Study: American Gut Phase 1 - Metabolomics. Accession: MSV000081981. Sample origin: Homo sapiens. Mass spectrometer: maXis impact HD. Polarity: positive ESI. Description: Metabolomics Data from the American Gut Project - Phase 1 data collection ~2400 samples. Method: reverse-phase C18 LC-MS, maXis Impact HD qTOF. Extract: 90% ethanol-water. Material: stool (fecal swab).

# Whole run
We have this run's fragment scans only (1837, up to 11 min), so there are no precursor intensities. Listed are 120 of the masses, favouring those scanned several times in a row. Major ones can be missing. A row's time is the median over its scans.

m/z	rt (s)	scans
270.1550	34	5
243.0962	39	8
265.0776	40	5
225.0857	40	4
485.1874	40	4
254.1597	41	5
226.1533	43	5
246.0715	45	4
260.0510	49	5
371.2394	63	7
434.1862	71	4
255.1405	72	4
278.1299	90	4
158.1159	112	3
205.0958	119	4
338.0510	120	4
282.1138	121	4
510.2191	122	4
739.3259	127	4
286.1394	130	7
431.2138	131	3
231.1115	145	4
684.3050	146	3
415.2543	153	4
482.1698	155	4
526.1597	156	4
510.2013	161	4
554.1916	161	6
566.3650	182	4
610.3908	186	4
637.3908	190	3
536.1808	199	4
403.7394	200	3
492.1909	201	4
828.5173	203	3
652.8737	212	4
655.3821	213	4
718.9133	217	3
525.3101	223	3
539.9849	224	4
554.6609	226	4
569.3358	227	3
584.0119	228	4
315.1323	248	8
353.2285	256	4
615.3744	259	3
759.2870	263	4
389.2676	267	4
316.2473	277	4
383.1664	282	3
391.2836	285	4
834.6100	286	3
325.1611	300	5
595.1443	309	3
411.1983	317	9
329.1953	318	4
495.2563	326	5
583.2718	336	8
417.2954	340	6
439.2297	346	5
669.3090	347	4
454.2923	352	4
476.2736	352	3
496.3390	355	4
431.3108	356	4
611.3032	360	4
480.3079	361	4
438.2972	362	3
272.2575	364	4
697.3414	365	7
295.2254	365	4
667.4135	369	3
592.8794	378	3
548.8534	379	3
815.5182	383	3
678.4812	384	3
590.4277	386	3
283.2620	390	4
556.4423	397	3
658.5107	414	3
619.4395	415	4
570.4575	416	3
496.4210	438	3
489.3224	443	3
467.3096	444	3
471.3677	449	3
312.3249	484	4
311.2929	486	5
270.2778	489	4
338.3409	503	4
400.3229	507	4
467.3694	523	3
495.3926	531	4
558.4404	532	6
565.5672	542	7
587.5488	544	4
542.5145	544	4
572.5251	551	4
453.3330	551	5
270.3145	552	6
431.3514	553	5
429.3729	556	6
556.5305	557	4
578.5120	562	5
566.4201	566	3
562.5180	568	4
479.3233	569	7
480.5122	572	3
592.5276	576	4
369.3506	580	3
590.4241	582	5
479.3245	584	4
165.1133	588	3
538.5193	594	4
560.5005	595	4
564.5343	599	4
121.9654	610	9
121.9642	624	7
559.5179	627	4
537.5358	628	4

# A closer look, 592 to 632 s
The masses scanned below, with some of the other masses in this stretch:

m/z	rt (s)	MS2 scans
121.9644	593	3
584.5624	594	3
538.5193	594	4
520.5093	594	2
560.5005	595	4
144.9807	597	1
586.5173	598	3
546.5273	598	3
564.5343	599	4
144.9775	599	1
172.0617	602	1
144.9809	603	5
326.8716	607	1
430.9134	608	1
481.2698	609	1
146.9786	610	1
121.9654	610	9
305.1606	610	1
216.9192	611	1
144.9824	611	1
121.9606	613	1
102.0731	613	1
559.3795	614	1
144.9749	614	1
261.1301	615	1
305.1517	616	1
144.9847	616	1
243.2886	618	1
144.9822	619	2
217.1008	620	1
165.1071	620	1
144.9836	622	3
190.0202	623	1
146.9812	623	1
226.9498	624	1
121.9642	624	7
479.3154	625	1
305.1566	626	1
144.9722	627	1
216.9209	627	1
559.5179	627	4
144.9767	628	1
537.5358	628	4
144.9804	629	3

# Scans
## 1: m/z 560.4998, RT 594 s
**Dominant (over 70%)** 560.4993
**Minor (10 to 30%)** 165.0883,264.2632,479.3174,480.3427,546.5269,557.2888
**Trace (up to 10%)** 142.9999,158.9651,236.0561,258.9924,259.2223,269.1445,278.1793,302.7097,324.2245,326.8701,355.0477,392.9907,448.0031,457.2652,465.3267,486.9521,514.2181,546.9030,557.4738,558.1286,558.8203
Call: Best ion formula, uncertain: C36H66NO3+. A better scan would help confirm this.

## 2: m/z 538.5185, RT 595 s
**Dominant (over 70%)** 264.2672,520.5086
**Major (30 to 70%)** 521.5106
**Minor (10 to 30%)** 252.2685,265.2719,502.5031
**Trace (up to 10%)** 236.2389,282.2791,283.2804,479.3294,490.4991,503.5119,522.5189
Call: Cer 18:1;O2/16:0, C34H67NO3, [M+H]+; ceramide by its class-specific fragments.
Assigned peaks: 520.5086: C34H66NO2+ | 490.4991: C33H64NO+ | 282.2791: C18H36NO+ | 264.2672: C18H34N+ | 252.2685: C17H34N+

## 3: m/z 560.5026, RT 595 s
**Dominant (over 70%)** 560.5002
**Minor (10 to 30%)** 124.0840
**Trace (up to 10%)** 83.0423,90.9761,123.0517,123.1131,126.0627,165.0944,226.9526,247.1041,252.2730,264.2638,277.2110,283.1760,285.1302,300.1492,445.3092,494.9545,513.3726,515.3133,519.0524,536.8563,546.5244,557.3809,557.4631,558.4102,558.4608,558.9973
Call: Comes out with scan 2, and together they fit one molecule, C34H67NO3, as [M+H]+ there and [M+Na]+ here. Going by this scan only: Ion formula C36H66NO3+; adduct and structure open. A better scan would help confirm this.

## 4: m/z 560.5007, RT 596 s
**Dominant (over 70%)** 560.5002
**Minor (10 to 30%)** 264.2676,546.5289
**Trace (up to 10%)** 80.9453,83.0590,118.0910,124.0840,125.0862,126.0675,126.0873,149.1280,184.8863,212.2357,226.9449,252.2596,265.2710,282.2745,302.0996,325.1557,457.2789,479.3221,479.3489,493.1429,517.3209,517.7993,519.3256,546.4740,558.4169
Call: Appears at about the same time as scan 2, and together they fit one molecule, C34H67NO3, as [M+H]+ there and [M+Na]+ here. Going by this scan only: Best ion formula, uncertain: C36H66NO3+. A better scan would help confirm this.

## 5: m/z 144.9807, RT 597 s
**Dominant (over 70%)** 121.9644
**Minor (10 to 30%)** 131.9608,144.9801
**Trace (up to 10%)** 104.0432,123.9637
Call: Reads as inorganic or metal-containing ion.

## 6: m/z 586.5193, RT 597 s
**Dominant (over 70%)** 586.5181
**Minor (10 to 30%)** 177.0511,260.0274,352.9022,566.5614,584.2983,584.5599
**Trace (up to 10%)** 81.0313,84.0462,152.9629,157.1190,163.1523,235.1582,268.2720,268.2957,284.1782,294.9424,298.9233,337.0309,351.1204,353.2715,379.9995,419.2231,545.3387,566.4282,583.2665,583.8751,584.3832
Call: Best ion formula, uncertain: C38H68NO3+. A better scan would help confirm this.

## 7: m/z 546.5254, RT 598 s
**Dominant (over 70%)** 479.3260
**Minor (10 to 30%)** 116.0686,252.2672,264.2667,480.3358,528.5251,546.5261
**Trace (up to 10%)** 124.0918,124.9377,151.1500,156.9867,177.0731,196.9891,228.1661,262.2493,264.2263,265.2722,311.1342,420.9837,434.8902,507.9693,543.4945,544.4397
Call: Best ion formula, uncertain: C36H68NO2+. Some main peaks are unassigned, so the spectrum may be mixed.

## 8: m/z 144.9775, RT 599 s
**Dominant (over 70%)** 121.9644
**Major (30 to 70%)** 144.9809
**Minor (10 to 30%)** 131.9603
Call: Reads as inorganic or metal-containing ion.

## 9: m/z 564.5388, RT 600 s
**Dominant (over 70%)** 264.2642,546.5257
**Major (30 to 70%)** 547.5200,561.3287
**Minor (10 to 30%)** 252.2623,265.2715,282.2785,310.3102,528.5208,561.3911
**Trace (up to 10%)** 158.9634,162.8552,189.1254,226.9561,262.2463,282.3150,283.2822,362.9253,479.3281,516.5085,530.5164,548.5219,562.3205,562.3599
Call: Ion formula C36H70NO3+; adduct and structure open. A better scan would help confirm this.

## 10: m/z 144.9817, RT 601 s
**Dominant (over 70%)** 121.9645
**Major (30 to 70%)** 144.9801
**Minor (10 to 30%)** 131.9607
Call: Reads as inorganic or metal-containing ion.

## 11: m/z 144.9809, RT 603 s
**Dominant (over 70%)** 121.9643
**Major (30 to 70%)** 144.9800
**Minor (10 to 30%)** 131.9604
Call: Reads as inorganic or metal-containing ion.

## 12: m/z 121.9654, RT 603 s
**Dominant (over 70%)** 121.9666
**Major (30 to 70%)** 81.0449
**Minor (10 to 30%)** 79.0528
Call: Reads as inorganic or metal-containing ion. A better scan would help confirm this.

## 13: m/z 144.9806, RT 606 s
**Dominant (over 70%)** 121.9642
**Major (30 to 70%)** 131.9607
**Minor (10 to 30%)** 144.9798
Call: Reads as inorganic or metal-containing ion.

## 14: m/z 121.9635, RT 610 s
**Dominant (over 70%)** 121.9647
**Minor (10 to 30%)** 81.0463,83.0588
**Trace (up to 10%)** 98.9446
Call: Reads as inorganic or metal-containing ion. A better scan would help confirm this.

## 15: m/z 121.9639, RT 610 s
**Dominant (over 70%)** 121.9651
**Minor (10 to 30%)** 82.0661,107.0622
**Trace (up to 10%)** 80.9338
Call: Reads as inorganic or metal-containing ion. A better scan would help confirm this.

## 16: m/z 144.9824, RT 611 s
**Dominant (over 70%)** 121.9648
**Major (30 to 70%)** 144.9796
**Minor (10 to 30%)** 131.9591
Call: Reads as inorganic or metal-containing ion.

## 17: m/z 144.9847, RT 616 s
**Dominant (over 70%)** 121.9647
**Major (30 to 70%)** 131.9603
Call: Reads as inorganic or metal-containing ion. A better scan would help confirm this.

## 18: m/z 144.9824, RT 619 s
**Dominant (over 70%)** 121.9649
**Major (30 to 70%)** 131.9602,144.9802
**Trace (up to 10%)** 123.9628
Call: Reads as inorganic or metal-containing ion.

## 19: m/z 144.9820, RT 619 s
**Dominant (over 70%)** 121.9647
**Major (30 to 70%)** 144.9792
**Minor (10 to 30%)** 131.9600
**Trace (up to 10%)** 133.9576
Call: Reads as inorganic or metal-containing ion.

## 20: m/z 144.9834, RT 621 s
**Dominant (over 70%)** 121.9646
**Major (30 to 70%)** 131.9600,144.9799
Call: Best ion formula, uncertain: C5H2N2NaS+. A better scan would help confirm this. Some main peaks are unassigned, so the spectrum may be mixed.

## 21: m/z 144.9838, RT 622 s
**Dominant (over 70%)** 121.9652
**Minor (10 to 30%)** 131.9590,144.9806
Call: Best ion formula, uncertain: C5H2N2NaS+. A better scan would help confirm this. Some main peaks are unassigned, so the spectrum may be mixed.

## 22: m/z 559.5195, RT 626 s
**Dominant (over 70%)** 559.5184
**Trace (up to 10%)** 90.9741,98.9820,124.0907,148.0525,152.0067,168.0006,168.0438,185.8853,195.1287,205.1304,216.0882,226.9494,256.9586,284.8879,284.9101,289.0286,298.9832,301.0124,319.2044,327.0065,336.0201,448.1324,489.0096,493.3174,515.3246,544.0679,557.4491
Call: Best ion formula, uncertain: C34H68N2NaO2+. Another ion of the same compound would help confirm this.

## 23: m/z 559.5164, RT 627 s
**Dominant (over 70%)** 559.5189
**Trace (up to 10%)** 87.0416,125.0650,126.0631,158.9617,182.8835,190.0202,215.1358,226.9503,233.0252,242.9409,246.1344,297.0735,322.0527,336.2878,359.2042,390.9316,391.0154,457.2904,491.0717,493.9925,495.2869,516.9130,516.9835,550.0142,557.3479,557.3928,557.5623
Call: Best ion formula, uncertain: C34H68N2NaO2+. Another ion of the same compound would help confirm this.

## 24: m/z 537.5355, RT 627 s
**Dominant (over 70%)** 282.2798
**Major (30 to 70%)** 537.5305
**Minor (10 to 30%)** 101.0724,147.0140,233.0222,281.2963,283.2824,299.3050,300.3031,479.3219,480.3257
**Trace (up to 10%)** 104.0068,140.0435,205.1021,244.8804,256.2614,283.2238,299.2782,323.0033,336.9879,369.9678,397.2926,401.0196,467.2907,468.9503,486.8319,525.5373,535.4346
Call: Best ion formula, uncertain: C34H69N2O2+.
Ranked candidates for C34H68N2O2 [M+H]+: 0.38 N-[2-(hexadecanoylamino)ethyl]hexadecanamide, CCCCCCCCCCCCCCCC(=O)NCCNC(=O)CCCCCCCCCCCCCCC | 0.05 2-hexyl-N-[2-(2-hexyldecanoylamino)ethyl]decanamide, CCCCCCCCC(CCCCCC)C(=O)NCCNC(=O)C(CCCCCC)CCCCCCCC | 0.57 none of these
Assigned peaks: 537.5305: precursor | 299.3050: C18H39N2O+ | 282.2798: C18H36NO+ | 281.2963: C18H37N2+

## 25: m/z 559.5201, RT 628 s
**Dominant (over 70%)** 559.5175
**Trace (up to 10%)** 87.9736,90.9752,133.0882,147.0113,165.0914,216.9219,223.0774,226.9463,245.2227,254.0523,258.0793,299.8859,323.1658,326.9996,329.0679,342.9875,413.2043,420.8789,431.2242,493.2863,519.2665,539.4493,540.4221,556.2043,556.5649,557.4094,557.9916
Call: Best ion formula, uncertain: C34H68N2NaO2+. Another ion of the same compound would help confirm this.

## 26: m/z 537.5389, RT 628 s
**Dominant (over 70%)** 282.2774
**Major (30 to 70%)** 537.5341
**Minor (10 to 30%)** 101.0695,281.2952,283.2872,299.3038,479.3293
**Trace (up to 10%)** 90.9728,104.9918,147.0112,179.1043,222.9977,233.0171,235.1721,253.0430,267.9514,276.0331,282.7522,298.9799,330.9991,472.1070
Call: Ion C34H69N2O2+, likely [M+H]+ of C34H68N2O2; structure open. A better scan would help confirm this.
Ranked candidates for C34H68N2O2 [M+H]+: 0.45 N-[2-(hexadecanoylamino)ethyl]hexadecanamide, CCCCCCCCCCCCCCCC(=O)NCCNC(=O)CCCCCCCCCCCCCCC | 0.55 none of these
Assigned peaks: 537.5341: precursor | 299.3038: C18H39N2O+ | 282.2774: C18H36NO+ | 281.2952: C18H37N2+

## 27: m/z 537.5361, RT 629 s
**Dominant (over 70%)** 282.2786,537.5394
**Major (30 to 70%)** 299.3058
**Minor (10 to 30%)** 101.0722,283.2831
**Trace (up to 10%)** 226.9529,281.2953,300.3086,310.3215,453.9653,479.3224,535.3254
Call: Candidate ion formulas, none certain: C34H69N2O2+ 0.18. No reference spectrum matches.

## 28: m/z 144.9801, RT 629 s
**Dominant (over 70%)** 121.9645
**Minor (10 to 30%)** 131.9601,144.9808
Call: Reads as inorganic or metal-containing ion.

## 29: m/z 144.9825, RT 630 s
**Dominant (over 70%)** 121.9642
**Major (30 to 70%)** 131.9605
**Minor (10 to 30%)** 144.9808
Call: Reads as inorganic or metal-containing ion.

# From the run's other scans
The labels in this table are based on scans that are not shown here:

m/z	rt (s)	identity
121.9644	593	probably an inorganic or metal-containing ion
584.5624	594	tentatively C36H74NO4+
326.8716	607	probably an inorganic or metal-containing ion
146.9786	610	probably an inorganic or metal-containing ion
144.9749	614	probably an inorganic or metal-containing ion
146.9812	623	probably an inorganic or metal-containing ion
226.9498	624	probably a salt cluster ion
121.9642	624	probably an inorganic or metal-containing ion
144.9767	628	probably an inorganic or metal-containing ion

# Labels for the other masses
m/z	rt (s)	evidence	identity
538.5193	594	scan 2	Cer 18:1;O2/16:0, C34H67NO3 [M+H]+
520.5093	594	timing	probably [M+H-H2O]+ of the molecule that gives 538.5193 (Cer 18:1;O2/16:0)
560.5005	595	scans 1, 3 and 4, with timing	tentatively C36H66NO3+, though it may just be [M+Na]+ of the molecule that gives 538.5193 (Cer 18:1;O2/16:0)
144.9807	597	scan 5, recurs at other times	probably an inorganic or metal-containing ion (perhaps background, or a peak's tail)
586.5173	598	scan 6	tentatively C38H68NO3+
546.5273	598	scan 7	tentatively C36H68NO2+ (the spectrum may be mixed)
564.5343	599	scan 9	probably C36H70NO3+
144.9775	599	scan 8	probably an inorganic or metal-containing ion
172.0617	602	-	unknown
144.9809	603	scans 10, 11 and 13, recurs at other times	probably an inorganic or metal-containing ion (perhaps background, or a peak's tail)
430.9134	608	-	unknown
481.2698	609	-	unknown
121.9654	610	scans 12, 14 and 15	probably an inorganic or metal-containing ion
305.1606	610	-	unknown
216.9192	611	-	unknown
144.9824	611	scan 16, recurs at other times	probably an inorganic or metal-containing ion (perhaps background, or a peak's tail)
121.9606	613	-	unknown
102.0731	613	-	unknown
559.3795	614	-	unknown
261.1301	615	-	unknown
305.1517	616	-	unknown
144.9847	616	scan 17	probably an inorganic or metal-containing ion
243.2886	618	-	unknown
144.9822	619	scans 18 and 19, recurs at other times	probably an inorganic or metal-containing ion (perhaps background, or a peak's tail)
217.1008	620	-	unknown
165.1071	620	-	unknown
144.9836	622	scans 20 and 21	tentatively C5H2N2NaS+ (the spectrum may be mixed)
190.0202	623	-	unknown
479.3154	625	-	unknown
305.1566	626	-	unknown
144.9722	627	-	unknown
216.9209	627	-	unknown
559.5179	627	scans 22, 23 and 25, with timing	probably [M+Na]+ of the molecule that gives 537.5358 (C34H68N2O2)
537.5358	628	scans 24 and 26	probably C34H68N2O2 [M+H]+
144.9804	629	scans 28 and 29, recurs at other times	probably an inorganic or metal-containing ion (perhaps background, or a peak's tail)

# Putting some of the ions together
- At 594 s, 2 masses probably come from one molecule, Cer 18:1;O2/16:0 (C34H67NO3): 538.5193 [M+H]+ and 520.5093 [M+H-H2O]+.
- At 628 s, 2 masses probably come from one molecule, C34H68N2O2: 537.5358 [M+H]+ and 559.5179 [M+Na]+.